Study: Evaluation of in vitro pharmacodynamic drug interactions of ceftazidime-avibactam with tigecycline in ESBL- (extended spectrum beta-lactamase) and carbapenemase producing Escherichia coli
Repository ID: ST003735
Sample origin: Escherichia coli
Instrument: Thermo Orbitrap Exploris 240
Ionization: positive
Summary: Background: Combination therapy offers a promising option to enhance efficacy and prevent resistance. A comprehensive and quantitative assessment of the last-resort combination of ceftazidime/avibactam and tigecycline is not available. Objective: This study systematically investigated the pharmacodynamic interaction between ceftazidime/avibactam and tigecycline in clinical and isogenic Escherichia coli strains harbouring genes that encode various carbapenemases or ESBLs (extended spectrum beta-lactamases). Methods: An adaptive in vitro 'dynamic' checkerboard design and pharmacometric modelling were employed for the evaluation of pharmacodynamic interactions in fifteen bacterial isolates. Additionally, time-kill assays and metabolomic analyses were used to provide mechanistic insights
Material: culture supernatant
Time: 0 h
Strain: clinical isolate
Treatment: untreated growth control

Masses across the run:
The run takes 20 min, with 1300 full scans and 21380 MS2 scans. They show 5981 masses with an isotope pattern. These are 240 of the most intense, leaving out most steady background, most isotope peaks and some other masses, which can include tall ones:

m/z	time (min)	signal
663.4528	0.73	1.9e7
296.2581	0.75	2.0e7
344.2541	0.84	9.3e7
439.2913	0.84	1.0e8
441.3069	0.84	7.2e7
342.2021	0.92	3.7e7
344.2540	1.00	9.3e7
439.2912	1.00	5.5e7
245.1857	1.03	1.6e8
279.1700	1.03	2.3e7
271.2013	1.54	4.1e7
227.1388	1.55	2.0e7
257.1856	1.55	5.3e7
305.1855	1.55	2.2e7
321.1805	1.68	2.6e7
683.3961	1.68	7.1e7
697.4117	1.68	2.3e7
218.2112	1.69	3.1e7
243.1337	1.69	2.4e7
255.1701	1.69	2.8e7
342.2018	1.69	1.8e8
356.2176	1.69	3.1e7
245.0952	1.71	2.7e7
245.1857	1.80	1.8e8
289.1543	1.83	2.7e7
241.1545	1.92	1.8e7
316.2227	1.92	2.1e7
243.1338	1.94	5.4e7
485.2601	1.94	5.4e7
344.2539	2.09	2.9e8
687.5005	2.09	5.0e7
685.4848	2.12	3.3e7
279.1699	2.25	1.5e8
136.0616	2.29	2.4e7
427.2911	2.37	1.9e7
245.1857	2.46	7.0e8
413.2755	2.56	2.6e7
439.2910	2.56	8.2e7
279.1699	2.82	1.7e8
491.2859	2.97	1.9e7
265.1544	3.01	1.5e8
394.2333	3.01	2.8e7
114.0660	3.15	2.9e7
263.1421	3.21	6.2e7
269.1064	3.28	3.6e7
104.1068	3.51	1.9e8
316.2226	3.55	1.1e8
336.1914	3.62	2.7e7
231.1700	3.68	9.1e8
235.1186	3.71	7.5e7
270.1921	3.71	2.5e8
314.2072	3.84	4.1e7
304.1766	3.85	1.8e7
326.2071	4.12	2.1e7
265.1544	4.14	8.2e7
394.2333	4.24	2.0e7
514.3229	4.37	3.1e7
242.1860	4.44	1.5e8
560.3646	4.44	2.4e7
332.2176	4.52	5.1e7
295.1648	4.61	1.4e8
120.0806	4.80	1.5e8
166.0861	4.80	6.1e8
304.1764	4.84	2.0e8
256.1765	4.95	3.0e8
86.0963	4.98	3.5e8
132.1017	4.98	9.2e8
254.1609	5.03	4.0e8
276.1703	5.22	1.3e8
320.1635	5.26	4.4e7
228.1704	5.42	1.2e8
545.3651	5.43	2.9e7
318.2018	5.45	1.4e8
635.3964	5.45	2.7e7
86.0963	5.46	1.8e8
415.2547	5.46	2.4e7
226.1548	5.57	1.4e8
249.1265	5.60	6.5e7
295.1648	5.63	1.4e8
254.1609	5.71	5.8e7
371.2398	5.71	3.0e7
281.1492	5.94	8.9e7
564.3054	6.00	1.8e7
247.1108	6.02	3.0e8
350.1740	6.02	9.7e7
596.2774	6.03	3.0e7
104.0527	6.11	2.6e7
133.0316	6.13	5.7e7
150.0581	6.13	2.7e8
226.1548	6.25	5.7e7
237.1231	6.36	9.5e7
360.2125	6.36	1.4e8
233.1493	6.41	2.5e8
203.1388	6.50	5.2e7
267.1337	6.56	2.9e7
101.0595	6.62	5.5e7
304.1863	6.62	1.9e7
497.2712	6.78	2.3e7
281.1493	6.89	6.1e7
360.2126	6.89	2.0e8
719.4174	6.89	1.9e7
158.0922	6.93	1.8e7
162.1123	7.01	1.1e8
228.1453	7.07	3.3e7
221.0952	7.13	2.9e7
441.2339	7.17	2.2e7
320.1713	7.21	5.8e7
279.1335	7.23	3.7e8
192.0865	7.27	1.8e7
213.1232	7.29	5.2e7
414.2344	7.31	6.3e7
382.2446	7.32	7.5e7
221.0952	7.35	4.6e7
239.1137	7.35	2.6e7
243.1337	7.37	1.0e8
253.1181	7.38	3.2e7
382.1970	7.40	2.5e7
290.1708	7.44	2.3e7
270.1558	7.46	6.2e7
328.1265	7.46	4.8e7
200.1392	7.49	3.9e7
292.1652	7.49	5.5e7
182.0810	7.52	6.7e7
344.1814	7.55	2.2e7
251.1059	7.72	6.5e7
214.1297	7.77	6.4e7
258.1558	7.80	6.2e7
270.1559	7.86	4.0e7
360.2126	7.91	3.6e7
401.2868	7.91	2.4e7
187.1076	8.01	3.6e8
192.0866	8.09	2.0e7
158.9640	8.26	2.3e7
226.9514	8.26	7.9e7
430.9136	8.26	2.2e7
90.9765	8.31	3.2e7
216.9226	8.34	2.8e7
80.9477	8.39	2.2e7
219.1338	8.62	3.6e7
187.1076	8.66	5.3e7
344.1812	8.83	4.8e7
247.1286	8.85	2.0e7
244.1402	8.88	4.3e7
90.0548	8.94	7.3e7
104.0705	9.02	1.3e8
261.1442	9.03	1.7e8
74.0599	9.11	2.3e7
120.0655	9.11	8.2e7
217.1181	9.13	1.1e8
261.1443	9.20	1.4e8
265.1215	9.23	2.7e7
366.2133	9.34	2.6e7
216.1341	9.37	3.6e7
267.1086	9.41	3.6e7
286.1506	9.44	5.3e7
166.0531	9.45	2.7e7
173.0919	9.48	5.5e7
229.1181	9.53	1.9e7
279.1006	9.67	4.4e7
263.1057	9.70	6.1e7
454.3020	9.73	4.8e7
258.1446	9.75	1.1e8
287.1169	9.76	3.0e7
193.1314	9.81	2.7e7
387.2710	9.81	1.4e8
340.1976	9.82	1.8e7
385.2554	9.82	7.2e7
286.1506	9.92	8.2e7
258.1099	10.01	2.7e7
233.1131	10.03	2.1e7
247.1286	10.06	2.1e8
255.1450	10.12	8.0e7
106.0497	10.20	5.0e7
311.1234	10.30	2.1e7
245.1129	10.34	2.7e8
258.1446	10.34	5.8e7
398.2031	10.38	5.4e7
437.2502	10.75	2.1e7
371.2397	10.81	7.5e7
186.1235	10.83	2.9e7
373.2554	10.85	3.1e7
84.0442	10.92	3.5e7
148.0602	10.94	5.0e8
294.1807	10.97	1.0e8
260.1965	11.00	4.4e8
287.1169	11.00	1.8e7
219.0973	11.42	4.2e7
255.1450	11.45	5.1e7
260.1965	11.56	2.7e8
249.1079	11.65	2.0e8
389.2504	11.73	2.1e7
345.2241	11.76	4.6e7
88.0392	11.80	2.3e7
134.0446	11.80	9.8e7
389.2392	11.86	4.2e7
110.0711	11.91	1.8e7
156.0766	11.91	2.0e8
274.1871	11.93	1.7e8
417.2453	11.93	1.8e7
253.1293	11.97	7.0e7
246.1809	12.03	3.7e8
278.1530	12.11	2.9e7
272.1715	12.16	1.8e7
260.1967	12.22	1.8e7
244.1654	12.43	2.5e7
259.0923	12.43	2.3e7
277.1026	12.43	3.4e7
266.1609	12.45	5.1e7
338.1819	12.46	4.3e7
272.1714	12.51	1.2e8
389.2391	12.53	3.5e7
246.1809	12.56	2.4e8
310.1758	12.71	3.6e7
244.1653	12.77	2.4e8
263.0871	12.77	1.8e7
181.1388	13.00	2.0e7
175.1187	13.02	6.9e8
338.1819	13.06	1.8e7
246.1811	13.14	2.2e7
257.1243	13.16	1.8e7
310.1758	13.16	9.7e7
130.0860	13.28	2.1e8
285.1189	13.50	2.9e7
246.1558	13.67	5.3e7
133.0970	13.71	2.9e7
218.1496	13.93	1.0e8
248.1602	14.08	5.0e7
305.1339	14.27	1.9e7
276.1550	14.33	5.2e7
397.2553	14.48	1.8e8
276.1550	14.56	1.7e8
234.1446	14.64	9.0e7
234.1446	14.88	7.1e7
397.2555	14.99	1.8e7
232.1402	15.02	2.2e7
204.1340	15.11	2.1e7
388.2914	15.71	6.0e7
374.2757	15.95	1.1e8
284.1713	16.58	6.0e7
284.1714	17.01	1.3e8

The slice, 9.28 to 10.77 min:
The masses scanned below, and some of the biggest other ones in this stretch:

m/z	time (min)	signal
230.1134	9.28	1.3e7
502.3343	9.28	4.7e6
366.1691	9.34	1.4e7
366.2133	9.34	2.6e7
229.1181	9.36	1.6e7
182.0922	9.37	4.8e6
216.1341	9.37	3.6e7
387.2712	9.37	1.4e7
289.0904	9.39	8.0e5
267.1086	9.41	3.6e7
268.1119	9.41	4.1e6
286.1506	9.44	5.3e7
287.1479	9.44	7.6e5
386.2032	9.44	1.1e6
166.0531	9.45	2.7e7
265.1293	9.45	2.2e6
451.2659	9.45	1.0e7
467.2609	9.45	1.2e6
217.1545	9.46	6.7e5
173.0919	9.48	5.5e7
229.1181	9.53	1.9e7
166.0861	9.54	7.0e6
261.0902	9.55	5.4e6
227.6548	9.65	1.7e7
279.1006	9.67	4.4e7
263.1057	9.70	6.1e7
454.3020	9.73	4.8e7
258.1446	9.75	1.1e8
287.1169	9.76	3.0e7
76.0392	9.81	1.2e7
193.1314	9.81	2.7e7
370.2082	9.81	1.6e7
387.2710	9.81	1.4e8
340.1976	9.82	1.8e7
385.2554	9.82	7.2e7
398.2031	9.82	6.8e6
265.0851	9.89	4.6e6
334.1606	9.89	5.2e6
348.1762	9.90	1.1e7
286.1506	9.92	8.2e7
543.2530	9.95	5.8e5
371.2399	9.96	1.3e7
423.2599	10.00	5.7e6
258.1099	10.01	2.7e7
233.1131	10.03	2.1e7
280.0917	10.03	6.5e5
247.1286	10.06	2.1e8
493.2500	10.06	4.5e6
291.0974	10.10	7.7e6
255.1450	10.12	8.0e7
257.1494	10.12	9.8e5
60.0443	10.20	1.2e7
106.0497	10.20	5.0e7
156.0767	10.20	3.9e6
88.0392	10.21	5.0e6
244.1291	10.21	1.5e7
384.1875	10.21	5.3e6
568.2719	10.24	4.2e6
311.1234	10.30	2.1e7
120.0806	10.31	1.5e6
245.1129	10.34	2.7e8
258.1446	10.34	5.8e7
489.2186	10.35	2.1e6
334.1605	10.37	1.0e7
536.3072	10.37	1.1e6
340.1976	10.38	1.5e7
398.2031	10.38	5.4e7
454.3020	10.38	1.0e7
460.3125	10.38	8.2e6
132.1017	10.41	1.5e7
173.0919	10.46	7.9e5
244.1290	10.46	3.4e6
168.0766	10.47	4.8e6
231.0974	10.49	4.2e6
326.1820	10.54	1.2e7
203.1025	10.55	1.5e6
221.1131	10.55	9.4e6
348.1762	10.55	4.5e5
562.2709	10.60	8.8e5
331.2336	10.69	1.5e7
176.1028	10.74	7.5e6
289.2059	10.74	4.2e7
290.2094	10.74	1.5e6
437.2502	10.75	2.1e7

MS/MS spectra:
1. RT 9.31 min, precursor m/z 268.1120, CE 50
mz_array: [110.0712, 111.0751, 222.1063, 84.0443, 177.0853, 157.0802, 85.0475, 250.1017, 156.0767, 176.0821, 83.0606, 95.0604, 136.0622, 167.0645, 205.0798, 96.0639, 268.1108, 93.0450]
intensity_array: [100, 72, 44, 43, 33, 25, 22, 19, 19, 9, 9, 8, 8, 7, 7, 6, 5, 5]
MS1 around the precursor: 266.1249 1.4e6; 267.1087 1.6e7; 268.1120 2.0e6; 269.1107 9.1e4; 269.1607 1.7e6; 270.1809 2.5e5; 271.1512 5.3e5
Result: The ion is C11H15N4O4+. The selected precursor is its M+1 isotope peak.

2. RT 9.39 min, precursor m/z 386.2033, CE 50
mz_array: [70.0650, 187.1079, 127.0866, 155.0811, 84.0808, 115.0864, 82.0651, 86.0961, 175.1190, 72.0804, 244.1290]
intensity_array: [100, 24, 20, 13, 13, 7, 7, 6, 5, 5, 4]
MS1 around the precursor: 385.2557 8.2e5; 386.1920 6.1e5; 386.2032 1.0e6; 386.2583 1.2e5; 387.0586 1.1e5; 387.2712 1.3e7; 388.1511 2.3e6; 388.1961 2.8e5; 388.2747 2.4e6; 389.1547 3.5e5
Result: Ion C16H28N5O6+, likely [M+H]+ of C16H27N5O6; structure open. Class: Polypeptides.
Chance of each structure for C16H27N5O6 [M+H]+:
  CC(N)C(=O)NC(C)C(=O)NCC(=O)N1CCCC1C(=O)NC(C)C(=O)O (in silico): 0.17
  not listed: 0.83
Annotated peaks:
  244.1290 = C10H18N3O4+
  187.1079 = C8H15N2O3+
  175.1190 = C6H15N4O2+
  155.0811 = C7H11N2O2+
  127.0866 = C6H11N2O+
  115.0864 = C5H11N2O+
  86.0961 = C5H12N+
  84.0808 = C5H10N+
  82.0651 = C5H8N+
  72.0804 = C4H10N+
  70.0650 = C4H8N+

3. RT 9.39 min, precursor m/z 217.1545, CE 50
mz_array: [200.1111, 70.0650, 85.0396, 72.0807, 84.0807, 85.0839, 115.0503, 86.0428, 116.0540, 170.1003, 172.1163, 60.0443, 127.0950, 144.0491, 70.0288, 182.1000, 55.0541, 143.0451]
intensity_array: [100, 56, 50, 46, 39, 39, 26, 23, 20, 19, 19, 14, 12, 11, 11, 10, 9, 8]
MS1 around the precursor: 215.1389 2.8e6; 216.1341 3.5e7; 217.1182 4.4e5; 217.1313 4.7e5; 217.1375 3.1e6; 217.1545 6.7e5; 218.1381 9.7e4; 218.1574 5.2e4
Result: The ion is C10H21N2O3+. This scan alone may not settle the call. The spectrum may be mixed.

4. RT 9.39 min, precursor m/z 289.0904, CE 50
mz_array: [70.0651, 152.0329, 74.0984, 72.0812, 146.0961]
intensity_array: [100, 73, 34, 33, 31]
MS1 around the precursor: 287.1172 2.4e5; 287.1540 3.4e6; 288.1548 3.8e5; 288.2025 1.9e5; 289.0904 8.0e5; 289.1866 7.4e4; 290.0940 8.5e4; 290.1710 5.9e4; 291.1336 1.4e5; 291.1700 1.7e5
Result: Best ion formula, uncertain: C11H14N4NaO4+. This scan alone may not settle the call.
Chance of each structure for C11H14N4O4 [M+Na]+:
  O=C1CCC(C(=O)NC(Cc2cnc[nH]2)C(=O)O)N1: 0.28
  not listed: 0.72
Annotated peaks:
  152.0329 = C5H4N4O2+•
  146.0961 = C10H12N+
  72.0812 = C4H10N+
  70.0651 = C4H8N+

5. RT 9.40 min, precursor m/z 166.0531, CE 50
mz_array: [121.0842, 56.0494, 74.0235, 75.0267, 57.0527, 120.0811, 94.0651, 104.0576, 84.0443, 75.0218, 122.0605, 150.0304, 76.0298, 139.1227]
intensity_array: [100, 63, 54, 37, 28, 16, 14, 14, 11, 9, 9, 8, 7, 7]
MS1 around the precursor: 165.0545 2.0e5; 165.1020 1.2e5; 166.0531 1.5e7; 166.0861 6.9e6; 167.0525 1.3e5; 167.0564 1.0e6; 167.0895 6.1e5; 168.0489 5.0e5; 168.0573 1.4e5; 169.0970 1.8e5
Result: The ion is C5H12NO3S+. Some main peaks are unassigned, so the spectrum may be mixed.

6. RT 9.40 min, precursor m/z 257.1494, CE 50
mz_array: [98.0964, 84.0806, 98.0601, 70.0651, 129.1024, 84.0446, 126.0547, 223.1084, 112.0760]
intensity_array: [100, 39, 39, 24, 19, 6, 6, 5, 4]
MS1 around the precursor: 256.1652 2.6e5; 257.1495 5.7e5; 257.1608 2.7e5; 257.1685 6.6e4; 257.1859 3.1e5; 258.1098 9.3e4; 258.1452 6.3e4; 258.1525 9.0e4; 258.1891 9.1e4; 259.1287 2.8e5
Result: Ion C12H21N2O4+, likely [M+H]+ of C12H20N2O4; structure open. Class: Carboxylic acids and derivatives. The spectrum may be mixed.
Chance of each structure for C12H20N2O4 [M+H]+:
  CCC(C)C(NC(=O)CN1CCCC1=O)C(=O)O: 0.10
  CC(C)CC(NC(=O)C1CCCN1C=O)C(=O)O (in silico): 0.06
  CCC(C)C(NC(=O)C1CCCN1C=O)C(=O)O (in silico): 0.05
  CC(C)CC(NC(=O)CN1CCCC1=O)C(=O)O: 0.03
  not listed: 0.76
Annotated peaks:
  223.1084 = C11H15N2O3+
  129.1024 = C6H13N2O+
  126.0547 = C6H8NO2+
  112.0760 = C6H10NO+
  98.0964 = C6H12N+
  98.0601 = C5H8NO+
  84.0806 = C5H10N+
  84.0446 = C4H6NO+
  70.0651 = C4H8N+

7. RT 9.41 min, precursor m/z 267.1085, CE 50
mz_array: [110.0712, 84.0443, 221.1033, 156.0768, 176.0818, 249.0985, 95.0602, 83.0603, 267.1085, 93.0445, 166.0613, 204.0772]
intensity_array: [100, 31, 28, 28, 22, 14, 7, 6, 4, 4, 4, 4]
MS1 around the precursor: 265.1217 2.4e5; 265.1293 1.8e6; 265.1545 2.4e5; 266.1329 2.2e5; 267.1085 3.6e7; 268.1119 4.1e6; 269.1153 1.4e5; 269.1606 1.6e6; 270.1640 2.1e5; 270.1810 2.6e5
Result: [M+H]+ of C11H14N4O4; a weak lead is O=C1CCC(C(=O)NC(Cc2cnc[nH]2)C(=O)O)N1 or something close to it. Class: Carboxylic acids and derivatives.
Chance of each structure for C11H14N4O4 [M+H]+:
  O=C1CCC(C(=O)NC(Cc2cnc[nH]2)C(=O)O)N1: 0.37
  not listed: 0.63
Annotated peaks:
  267.1085 = precursor
  249.0985 = C11H13N4O3+ (H2O lost)
  221.1033 = C10H13N4O2+ (CH2O2 lost)
  204.0772 = C10H10N3O2+ (CH5NO2 lost)
  176.0818 = C9H10N3O+ (C2H5NO3 lost)
  166.0613 = C7H8N3O2+
  156.0768 = C6H10N3O2+
  110.0712 = C5H8N3+
  95.0602 = C5H7N2+
  93.0445 = C5H5N2+
  84.0443 = C4H6NO+
  83.0603 = C4H7N2+

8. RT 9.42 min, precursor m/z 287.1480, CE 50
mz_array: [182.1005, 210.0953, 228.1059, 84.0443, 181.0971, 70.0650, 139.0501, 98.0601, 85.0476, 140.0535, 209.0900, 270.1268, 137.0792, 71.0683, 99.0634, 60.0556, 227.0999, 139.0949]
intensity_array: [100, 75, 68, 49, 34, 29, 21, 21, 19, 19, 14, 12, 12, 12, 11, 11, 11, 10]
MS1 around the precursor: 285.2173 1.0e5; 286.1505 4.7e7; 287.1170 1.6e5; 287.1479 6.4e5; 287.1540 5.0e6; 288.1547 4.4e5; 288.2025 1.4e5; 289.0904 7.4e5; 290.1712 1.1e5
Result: Fragments with one fitting formula: 139.0501 C6H7N2O2+, 98.0601 C5H8NO+, 84.0443 C4H6NO+, 70.0650 C4H8N+. The spectrum may be mixed.

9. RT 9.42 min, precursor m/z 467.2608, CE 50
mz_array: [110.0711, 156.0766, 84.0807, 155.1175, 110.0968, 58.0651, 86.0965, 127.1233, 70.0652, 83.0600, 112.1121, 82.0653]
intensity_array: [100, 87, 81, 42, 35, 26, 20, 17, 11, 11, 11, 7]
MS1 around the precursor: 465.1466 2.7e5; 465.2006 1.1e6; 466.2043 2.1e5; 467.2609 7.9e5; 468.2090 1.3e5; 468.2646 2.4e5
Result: Ranked ion formulas (unconfirmed): C21H35N6O6+, score 0.82. The first would be C21H34N6O6 as [M+H]+. If C21H35N6O6+: fragment formulas: 156.0766 C6H10N3O2+, 155.1175 C8H15N2O+, 127.1233 C7H15N2+, 112.1121 C7H14N+, 110.0968 C7H12N+, 110.0711 C5H8N3+, 86.0965 C5H12N+, 84.0807 C5H10N+, 83.0600 C4H7N2+, 82.0653 C5H8N+, 70.0652 C4H8N+, 58.0651 C3H8N+.

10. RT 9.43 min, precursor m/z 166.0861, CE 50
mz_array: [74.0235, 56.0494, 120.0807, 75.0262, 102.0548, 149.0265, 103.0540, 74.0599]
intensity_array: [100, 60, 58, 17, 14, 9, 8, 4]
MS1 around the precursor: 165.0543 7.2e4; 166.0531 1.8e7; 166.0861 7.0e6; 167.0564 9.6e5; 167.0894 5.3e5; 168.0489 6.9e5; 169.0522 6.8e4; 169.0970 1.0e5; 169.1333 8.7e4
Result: Likely Phenylalanine, NC(Cc1ccccc1)C(=O)O (C9H11NO2, [M+H]+). Class: Carboxylic acids and derivatives. The spectrum may be mixed.
Chance of each structure for C9H11NO2 [M+H]+:
  Phenylalanine, NC(Cc1ccccc1)C(=O)O: 0.85
  not listed: 0.15
Annotated peaks:
  120.0807 = C8H10N+ phenylalanine immonium
  103.0540 = C8H7+ (CH5NO2 lost)
  102.0548 = C4H8NO2+ (C5H4 lost)
  74.0599 = C3H8NO+ (C6H4O lost)
  74.0235 = C2H4NO2+ (C7H8 lost)
  56.0494 = C3H6N+

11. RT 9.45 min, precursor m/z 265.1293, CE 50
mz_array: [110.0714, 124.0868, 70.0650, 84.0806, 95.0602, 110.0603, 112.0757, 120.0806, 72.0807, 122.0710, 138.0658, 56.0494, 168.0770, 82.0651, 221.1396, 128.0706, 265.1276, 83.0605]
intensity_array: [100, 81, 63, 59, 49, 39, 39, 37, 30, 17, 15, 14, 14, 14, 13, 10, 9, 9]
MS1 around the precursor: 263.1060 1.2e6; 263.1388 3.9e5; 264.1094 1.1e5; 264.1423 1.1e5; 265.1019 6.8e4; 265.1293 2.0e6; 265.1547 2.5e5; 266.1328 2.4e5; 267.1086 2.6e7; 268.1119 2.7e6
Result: Best ion formula, uncertain: C12H17N4O3+.
Annotated peaks:
  265.1276 = precursor
  168.0770 = C7H10N3O2+ (C5H7NO lost)
  138.0658 = C6H8N3O+
  128.0706 = C6H10NO2+
  124.0868 = C6H10N3+
  122.0710 = C6H8N3+
  120.0806 = C8H10N+
  112.0757 = C6H10NO+
  110.0714 = C5H8N3+
  110.0603 = C6H8NO+
  95.0602 = C5H7N2+
  84.0806 = C5H10N+
  83.0605 = C4H7N2+
  82.0651 = C5H8N+
  72.0807 = C4H10N+
  70.0650 = C4H8N+
  56.0494 = C3H6N+

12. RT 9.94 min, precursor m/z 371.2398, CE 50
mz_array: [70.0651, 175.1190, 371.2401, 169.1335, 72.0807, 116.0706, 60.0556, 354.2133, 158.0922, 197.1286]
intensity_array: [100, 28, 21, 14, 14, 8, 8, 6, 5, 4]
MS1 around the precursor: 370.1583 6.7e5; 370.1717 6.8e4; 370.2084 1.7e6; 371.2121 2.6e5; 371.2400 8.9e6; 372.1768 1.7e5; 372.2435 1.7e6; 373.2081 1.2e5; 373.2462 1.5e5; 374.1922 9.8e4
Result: The ion is C16H31N6O4+. Class: Polypeptides.
Annotated peaks:
  371.2401 = precursor
  354.2133 = C16H28N5O4+ (NH3 lost)
  197.1286 = C10H17N2O2+
  175.1190 = C6H15N4O2+
  169.1335 = C9H17N2O+
  158.0922 = C6H12N3O2+
  116.0706 = C5H10NO2+
  72.0807 = C4H10N+
  70.0651 = C4H8N+

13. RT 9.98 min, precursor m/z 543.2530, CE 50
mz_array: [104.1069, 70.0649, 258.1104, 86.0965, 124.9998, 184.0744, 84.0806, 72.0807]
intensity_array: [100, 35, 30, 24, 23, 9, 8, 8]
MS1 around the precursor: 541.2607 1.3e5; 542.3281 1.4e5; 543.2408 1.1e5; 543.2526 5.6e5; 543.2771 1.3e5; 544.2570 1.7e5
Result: Fragments with one fitting formula: 104.1069 C5H14NO+, 86.0965 C5H12N+, 84.0806 C5H10N+, 72.0807 C4H10N+, 70.0649 C4H8N+.

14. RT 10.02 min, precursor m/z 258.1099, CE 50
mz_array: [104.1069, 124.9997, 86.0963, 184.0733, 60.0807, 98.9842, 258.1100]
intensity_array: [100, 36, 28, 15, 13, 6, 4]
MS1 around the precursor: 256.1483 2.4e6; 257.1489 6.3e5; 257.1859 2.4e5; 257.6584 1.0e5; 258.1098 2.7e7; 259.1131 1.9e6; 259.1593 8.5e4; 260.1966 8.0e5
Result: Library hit: Glycero-3-phosphocholine; C8H20NO6P; [M+H]+; C[N+](C)(C)CCOP(=O)([O-])OCC(O)CO. (Lipids and lipid-like molecules / Glycerophospholipids).
Annotated peaks:
  258.1100 = precursor
  184.0733 = C5H15NO4P+ (C3H6O2 lost)
  124.9997 = C2H6O4P+
  104.1069 = C5H14NO+
  98.9842 = H4O4P+
  86.0963 = C5H12N+
  60.0807 = C3H10N+

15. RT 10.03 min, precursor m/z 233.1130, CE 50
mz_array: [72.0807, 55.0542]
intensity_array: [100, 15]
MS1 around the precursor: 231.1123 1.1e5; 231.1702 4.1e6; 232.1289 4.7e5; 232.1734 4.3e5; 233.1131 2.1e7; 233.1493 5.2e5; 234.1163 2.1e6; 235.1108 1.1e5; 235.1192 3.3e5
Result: Ion C9H17N2O5+, likely [M+H]+ of C9H16N2O5; structure open. Class: Carboxylic acids and derivatives.
Chance of each structure for C9H16N2O5 [M+H]+:
  H-val-asp-oh, CC(C)C(N)C(=O)NC(CC(=O)O)C(=O)O: 0.46
  not listed: 0.54
Annotated peaks:
  72.0807 = C4H10N+
  55.0542 = C4H7+

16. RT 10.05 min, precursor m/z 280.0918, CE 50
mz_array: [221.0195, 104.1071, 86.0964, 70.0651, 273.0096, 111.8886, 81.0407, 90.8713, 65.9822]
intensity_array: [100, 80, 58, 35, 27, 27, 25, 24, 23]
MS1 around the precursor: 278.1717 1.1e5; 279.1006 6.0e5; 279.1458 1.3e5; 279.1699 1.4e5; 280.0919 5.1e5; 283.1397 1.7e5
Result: Comes out with scan 14, and together they fit one molecule, C8H20NO6P, as [M+H]+ there and [M+Na]+ here. Likely Glycero-3-phosphocholine, C[N+](C)(C)CCOP(=O)([O-])OCC(O)CO (C8H20NO6P, [M+Na]+).

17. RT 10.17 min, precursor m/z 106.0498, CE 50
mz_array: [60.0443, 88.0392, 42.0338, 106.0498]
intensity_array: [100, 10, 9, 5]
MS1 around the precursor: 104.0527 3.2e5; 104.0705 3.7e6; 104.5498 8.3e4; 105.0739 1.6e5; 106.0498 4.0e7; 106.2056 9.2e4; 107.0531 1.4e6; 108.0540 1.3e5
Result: Likely SERINE, NC(CO)C(=O)O (C3H7NO3, [M+H]+). Class: Carboxylic acids and derivatives.
Chance of each structure for C3H7NO3 [M+H]+:
  SERINE, NC(CO)C(=O)O: 0.72
  not listed: 0.28
Annotated peaks:
  106.0498 = precursor
  88.0392 = C3H6NO2+ (H2O lost)
  60.0443 = C2H6NO+ (CH2O2 lost)
  42.0338 = C2H4N+ (CH2O2 + H2O lost)

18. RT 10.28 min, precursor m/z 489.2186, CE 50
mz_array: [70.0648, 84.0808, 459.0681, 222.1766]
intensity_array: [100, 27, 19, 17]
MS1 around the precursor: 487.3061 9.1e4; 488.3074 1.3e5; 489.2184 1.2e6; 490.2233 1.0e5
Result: Ion C20H33N4O10+, likely [2M+H]+ of C10H16N2O5; structure open. Class: Carboxylic acids and derivatives. Another ion of the same compound would help confirm this.
Annotated peaks:
  84.0808 = C5H10N+
  70.0648 = C4H8N+

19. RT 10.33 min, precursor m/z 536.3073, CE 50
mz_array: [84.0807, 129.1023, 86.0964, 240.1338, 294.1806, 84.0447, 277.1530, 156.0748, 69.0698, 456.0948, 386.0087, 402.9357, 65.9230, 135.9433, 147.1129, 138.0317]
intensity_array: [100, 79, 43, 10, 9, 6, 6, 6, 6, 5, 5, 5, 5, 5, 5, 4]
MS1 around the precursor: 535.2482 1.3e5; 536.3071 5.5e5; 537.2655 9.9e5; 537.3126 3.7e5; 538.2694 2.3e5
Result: Fragments with one fitting formula: 129.1023 C6H13N2O+, 86.0964 C5H12N+, 84.0807 C5H10N+, 84.0447 C4H6NO+, 69.0698 C5H9+.

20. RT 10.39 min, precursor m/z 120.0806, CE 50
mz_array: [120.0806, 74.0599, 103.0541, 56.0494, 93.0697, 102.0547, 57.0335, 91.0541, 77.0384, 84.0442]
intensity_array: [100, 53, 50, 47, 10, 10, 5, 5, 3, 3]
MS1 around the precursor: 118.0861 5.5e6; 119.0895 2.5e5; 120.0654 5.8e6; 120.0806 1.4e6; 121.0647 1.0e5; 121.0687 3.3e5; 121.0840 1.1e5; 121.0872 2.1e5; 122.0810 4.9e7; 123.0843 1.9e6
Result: The ion is C8H10N+. The spectrum may be mixed.
Annotated peaks:
  120.0806 = precursor
  103.0541 = C8H7+ (NH3 lost)
  93.0697 = C7H9+ (HCN lost)
  91.0541 = C7H7+ (CH3N lost)
  77.0384 = C6H5+ (C2H5N lost)
  56.0494 = C3H6N+ (C5H4 lost)

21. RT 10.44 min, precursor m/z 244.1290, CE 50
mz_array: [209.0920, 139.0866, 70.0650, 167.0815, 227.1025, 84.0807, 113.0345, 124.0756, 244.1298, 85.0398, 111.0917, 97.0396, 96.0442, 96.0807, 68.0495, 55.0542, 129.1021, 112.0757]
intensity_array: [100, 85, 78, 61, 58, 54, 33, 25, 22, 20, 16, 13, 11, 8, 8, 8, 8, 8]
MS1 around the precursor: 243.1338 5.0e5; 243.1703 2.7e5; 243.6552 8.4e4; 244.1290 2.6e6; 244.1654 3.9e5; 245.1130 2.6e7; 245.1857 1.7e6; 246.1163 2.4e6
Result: Best ion formula, uncertain: C10H18N3O4+.
Annotated peaks:
  244.1298 = precursor
  227.1025 = C10H15N2O4+ (NH3 lost)
  209.0920 = C10H13N2O3+ (H2O + NH3 lost)
  167.0815 = C8H11N2O2+ (C2H7NO2 lost)
  139.0866 = C7H11N2O+
  129.1021 = C6H13N2O+
  124.0756 = C7H10NO+
  113.0345 = C4H5N2O2+
  112.0757 = C6H10NO+
  111.0917 = C6H11N2+
  97.0396 = C4H5N2O+
  96.0807 = C6H10N+
  96.0442 = C5H6NO+
  85.0398 = C3H5N2O+
  84.0807 = C5H10N+
  70.0650 = C4H8N+
  68.0495 = C4H6N+
  55.0542 = C4H7+

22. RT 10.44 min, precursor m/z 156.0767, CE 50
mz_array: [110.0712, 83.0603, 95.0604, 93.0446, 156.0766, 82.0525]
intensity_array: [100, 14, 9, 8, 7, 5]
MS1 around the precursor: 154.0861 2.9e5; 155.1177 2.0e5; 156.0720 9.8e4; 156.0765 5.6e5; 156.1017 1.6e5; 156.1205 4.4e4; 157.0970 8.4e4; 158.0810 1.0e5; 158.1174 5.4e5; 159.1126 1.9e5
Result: Neutral formula C6H9N3O2 ([M+H]+); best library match histidine, SMILES c1(CC(N)C(=O)O)cnc[nH]1. Class: Organic acids and derivatives > Carboxylic acids and derivatives.
Annotated peaks:
  156.0766 = precursor
  110.0712 = C5H8N3+ histidine immonium
  95.0604 = C5H7N2+ (CH3NO2 lost)
  93.0446 = C5H5N2+ (CH5NO2 lost)
  83.0603 = C4H7N2+ (piece *Cc1cnc[nH]1)

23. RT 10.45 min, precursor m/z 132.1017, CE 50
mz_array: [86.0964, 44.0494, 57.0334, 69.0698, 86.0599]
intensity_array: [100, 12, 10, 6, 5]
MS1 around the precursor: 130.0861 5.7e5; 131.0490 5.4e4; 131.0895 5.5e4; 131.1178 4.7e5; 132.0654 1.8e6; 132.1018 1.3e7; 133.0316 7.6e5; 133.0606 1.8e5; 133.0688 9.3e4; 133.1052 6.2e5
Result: Tentative: Leucine (C6H13NO2, [M+H]+), OC(=O)C(N)CC(C)C, or a close isomer. Could also be Norleucine (CCCCC(N)C(=O)O). (Organic acids and derivatives > Carboxylic acids and derivatives).
Annotated peaks:
  86.0964 = C5H12N+ (CH2O2 lost)
  69.0698 = C5H9+ (CH5NO2 lost)
  44.0494 = C2H6N+ (C4H8O2 lost)

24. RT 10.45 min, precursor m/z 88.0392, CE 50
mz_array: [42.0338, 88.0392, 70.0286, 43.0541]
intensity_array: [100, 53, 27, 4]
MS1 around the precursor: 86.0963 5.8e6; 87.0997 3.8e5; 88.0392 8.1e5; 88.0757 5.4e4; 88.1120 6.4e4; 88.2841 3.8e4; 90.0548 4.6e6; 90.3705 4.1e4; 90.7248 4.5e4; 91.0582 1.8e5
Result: This mass peaks at the same time as that of scan 17, and the two masses fit one molecule, C3H7NO3, as [M+H]+ there and [M+H-H2O]+ here. The ion is then C3H6NO2+.
Annotated peaks:
  88.0392 = precursor
  70.0286 = C3H4NO+ (H2O lost)
  42.0338 = C2H4N+ (CH2O2 lost)

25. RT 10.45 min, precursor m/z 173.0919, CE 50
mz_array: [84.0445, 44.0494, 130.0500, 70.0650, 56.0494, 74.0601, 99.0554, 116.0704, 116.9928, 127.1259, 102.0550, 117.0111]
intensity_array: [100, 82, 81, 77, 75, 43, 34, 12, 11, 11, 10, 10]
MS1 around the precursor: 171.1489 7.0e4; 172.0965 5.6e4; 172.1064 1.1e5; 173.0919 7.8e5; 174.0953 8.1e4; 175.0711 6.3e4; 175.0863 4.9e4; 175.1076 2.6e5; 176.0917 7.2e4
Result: The ion is C7H13N2O3+. Class: Carboxylic acids and derivatives.
Chance of each structure for C7H14N2O4 [M+H-H2O]+:
  alanyl-threonine, CC(N)C(=O)NC(C(=O)O)C(C)O: 0.25
  not listed: 0.75
Annotated peaks:
  130.0500 = C5H8NO3+ (C2H5N lost)
  116.0704 = C5H10NO2+ (C2H3NO lost)
  102.0550 = C4H8NO2+ (C3H5NO lost)
  99.0554 = C4H7N2O+ (C3H6O2 lost)
  84.0445 = C4H6NO+ (C3H7NO2 lost)
  74.0601 = C3H8NO+ (C4H5NO2 lost)
  70.0650 = C4H8N+
  56.0494 = C3H6N+
  44.0494 = C2H6N+

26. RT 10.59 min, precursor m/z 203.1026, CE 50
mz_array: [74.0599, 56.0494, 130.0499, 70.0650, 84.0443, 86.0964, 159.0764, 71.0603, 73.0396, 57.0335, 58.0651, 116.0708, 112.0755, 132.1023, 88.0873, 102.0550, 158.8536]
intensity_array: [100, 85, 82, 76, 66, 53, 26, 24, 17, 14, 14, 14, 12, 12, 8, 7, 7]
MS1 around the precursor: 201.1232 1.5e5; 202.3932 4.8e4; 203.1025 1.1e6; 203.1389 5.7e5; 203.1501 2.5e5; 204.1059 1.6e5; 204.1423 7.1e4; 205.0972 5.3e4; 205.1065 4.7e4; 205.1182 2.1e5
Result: The ion is C8H15N2O4+. Class: Carboxylic acids and derivatives.
Annotated peaks:
  159.0764 = C6H11N2O3+ (C2H4O lost)
  132.1023 = C6H14NO2+ (C2HNO2 lost)
  130.0499 = C5H8NO3+ (C3H7NO lost)
  116.0708 = C5H10NO2+ (C3H5NO2 lost)
  112.0755 = C6H10NO+ (C2H5NO3 lost)
  102.0550 = C4H8NO2+
  86.0964 = C5H12N+
  84.0443 = C4H6NO+
  74.0599 = C3H8NO+
  73.0396 = C2H5N2O+
  71.0603 = C3H7N2+
  70.0650 = C4H8N+
  58.0651 = C3H8N+
  57.0335 = C3H5O+
  56.0494 = C3H6N+

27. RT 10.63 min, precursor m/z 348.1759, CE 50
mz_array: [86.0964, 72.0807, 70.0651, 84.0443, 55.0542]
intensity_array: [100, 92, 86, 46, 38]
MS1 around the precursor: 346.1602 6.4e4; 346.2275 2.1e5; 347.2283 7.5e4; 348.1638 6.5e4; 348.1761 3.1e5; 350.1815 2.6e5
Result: Best ion formula, uncertain: C14H26N3O7+. The call may need more than this one scan.
Chance of each structure for C14H25N3O7 [M+H]+:
  Thr-Val-Glu, CC(C)C(NC(=O)C(N)C(C)O)C(=O)NC(CCC(=O)O)C(=O)O: 0.28
  not listed: 0.72
Annotated peaks:
  86.0964 = C5H12N+
  84.0443 = C4H6NO+
  72.0807 = C4H10N+
  70.0651 = C4H8N+
  55.0542 = C4H7+

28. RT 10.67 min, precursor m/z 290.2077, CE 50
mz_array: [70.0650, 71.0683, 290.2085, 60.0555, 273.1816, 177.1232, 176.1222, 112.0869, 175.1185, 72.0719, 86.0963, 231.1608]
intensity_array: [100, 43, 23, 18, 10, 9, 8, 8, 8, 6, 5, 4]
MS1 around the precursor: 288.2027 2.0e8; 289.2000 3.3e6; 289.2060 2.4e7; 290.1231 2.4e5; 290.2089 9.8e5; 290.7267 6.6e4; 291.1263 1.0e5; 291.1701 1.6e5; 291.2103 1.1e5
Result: Mass differences fit NH3 to 273.1816. Fragments with one fitting formula: 112.0869 C5H10N3+, 86.0963 C5H12N+, 70.0650 C4H8N+.

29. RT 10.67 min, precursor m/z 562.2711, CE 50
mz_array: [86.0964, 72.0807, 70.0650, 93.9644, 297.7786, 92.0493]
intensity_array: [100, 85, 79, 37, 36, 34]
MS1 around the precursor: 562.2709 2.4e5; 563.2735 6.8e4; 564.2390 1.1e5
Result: The ion is C23H40N5O11+. Class: Carboxylic acids and derivatives. This scan alone may not settle the call.
Annotated peaks:
  92.0493 = C6H6N+
  86.0964 = C5H12N+
  72.0807 = C4H10N+
  70.0650 = C4H8N+

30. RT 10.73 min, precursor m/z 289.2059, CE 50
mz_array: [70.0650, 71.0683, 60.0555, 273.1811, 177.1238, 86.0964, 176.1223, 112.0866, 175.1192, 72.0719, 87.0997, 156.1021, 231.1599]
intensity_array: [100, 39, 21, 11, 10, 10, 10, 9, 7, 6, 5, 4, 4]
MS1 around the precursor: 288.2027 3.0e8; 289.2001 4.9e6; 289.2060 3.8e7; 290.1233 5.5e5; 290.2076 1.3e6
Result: Ion C12H26N5O3+, likely [M+H]+ of C12H25N5O3; structure open. Class: Carboxylic acids and derivatives. The selected precursor is its M+1 isotope peak.

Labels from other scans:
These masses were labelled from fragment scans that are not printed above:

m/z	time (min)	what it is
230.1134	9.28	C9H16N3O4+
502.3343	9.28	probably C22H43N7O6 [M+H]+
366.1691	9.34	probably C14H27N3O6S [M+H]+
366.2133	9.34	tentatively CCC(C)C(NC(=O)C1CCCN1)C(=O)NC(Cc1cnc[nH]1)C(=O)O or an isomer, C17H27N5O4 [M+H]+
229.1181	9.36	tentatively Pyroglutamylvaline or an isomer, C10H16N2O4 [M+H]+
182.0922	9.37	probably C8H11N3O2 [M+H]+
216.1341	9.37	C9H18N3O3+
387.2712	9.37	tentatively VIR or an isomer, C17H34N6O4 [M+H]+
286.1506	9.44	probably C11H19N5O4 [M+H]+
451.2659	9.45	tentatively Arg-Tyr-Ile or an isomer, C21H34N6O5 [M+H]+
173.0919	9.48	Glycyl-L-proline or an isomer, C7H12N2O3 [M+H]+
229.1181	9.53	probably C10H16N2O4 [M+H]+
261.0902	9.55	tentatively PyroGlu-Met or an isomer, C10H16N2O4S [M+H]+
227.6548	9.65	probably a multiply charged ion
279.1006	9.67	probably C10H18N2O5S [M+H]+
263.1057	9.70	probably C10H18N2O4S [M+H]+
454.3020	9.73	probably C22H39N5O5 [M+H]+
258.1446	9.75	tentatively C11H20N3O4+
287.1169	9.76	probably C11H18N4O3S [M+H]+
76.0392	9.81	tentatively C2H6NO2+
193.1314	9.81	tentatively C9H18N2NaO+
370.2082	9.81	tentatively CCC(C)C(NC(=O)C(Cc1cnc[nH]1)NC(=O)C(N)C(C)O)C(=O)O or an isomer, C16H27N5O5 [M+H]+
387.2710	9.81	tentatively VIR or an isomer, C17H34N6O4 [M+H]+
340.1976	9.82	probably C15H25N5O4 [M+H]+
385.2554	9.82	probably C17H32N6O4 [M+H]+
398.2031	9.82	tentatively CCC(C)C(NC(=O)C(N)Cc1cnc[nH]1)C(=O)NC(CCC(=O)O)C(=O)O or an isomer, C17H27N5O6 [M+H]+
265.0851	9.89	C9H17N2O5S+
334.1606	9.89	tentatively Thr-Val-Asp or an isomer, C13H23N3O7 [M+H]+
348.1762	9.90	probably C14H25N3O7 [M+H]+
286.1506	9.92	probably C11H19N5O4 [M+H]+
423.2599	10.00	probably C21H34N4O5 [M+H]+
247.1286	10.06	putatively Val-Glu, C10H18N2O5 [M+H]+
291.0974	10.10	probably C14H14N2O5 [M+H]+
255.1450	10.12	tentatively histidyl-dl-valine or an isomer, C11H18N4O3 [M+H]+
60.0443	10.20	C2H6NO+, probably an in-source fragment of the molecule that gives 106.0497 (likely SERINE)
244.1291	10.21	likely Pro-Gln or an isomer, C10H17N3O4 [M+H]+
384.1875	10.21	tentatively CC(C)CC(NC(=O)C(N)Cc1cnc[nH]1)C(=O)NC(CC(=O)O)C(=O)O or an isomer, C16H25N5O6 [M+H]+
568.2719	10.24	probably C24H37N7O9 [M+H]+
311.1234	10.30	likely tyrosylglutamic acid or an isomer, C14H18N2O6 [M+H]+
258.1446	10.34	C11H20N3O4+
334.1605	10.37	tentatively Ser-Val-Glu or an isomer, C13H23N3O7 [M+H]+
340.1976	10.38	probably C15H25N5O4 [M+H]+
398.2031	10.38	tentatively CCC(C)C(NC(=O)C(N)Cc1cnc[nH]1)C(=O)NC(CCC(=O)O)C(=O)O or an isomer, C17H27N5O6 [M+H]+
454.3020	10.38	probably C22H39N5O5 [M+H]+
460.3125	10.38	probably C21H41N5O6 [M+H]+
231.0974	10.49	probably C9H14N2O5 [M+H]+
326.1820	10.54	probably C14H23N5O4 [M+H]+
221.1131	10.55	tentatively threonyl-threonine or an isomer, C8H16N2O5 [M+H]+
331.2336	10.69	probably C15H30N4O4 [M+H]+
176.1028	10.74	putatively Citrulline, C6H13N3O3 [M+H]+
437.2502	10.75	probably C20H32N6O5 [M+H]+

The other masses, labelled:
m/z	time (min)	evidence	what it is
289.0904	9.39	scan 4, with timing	probably [M+Na]+ of the molecule that gives 267.1086 (tentatively O=C1CCC(C(=O)NC(Cc2cnc[nH]2)C(=O)O)N1 or an isomer)
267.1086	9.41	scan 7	tentatively O=C1CCC(C(=O)NC(Cc2cnc[nH]2)C(=O)O)N1 or an isomer, C11H14N4O4 [M+H]+
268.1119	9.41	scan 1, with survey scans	probably an isotope peak of 267.1086
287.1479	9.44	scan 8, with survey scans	probably an isotope peak of 286.1506
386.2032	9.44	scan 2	probably C16H27N5O6 [M+H]+
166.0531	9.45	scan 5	probably C5H12NO3S+ (the spectrum may be mixed)
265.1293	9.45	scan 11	tentatively C12H17N4O3+
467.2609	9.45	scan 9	unknown
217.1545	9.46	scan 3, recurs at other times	probably C10H21N2O3+ (the spectrum may be mixed) (perhaps background, or a peak's tail)
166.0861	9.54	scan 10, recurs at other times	likely Phenylalanine, C9H11NO2 [M+H]+ (the spectrum may be mixed) (perhaps background, or a peak's tail)
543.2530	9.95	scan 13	unknown
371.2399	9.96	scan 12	C16H31N6O4+
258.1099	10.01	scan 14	putatively Glycero-3-phosphocholine, C8H20NO6P [M+H]+
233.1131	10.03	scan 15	probably C9H16N2O5 [M+H]+
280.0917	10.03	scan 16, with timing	probably [M+Na]+ of the molecule that gives 258.1099 (putatively Glycero-3-phosphocholine)
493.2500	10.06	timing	probably [2M+H]+ of the molecule that gives 247.1286 (putatively Val-Glu)
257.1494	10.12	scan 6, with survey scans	probably an isotope peak of 255.1450, and not the ion that its scan alone suggests
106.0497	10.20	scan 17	likely SERINE, C3H7NO3 [M+H]+
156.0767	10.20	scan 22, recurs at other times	putatively histidine, C6H9N3O2 [M+H]+ (perhaps background, or a peak's tail)
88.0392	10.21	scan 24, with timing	probably [M+H-H2O]+ of the molecule that gives 106.0497 (likely SERINE)
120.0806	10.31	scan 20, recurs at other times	C8H10N+ (the spectrum may be mixed) (perhaps background, or a peak's tail)
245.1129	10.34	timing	probably [M+H]+ of the molecule that gives 489.2186 (C10H16N2O5)
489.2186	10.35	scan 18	probably C10H16N2O5 [2M+H]+
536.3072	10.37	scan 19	unknown
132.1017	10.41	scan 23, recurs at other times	tentatively Leucine or an isomer, C6H13NO2 [M+H]+ (perhaps background, or a peak's tail)
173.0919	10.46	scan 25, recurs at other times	C7H13N2O3+ (perhaps background, or a peak's tail)
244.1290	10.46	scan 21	tentatively C10H18N3O4+
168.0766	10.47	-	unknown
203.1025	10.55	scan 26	C8H15N2O4+
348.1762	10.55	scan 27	tentatively C14H26N3O7+
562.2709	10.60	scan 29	probably C23H40N5O11+
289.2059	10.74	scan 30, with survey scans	probably an isotope peak of 288.2026
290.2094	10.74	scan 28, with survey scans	probably an isotope peak of 288.2026

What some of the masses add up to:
- At 9.41 min, 2 masses probably come from one molecule, tentatively O=C1CCC(C(=O)NC(Cc2cnc[nH]2)C(=O)O)N1 or an isomer (C11H14N4O4): 267.1086 [M+H]+ and 289.0904 [M+Na]+.
- At 10.01 min, 2 masses probably come from one molecule, putatively Glycero-3-phosphocholine (C8H20NO6P): 258.1099 [M+H]+ and 280.0917 [M+Na]+.
- At 10.06 min, 2 masses probably come from one molecule, putatively Val-Glu (C10H18N2O5): 247.1286 [M+H]+ and 493.2500 [2M+H]+.
- At 10.20 min, 3 masses probably come from one molecule, likely SERINE (C3H7NO3): 106.0497 [M+H]+, 88.0392 [M+H-H2O]+ and 60.0443 fragment.
- At 10.35 min, 2 masses probably come from one molecule, C10H16N2O5: 489.2186 [2M+H]+ and 245.1129 [M+H]+.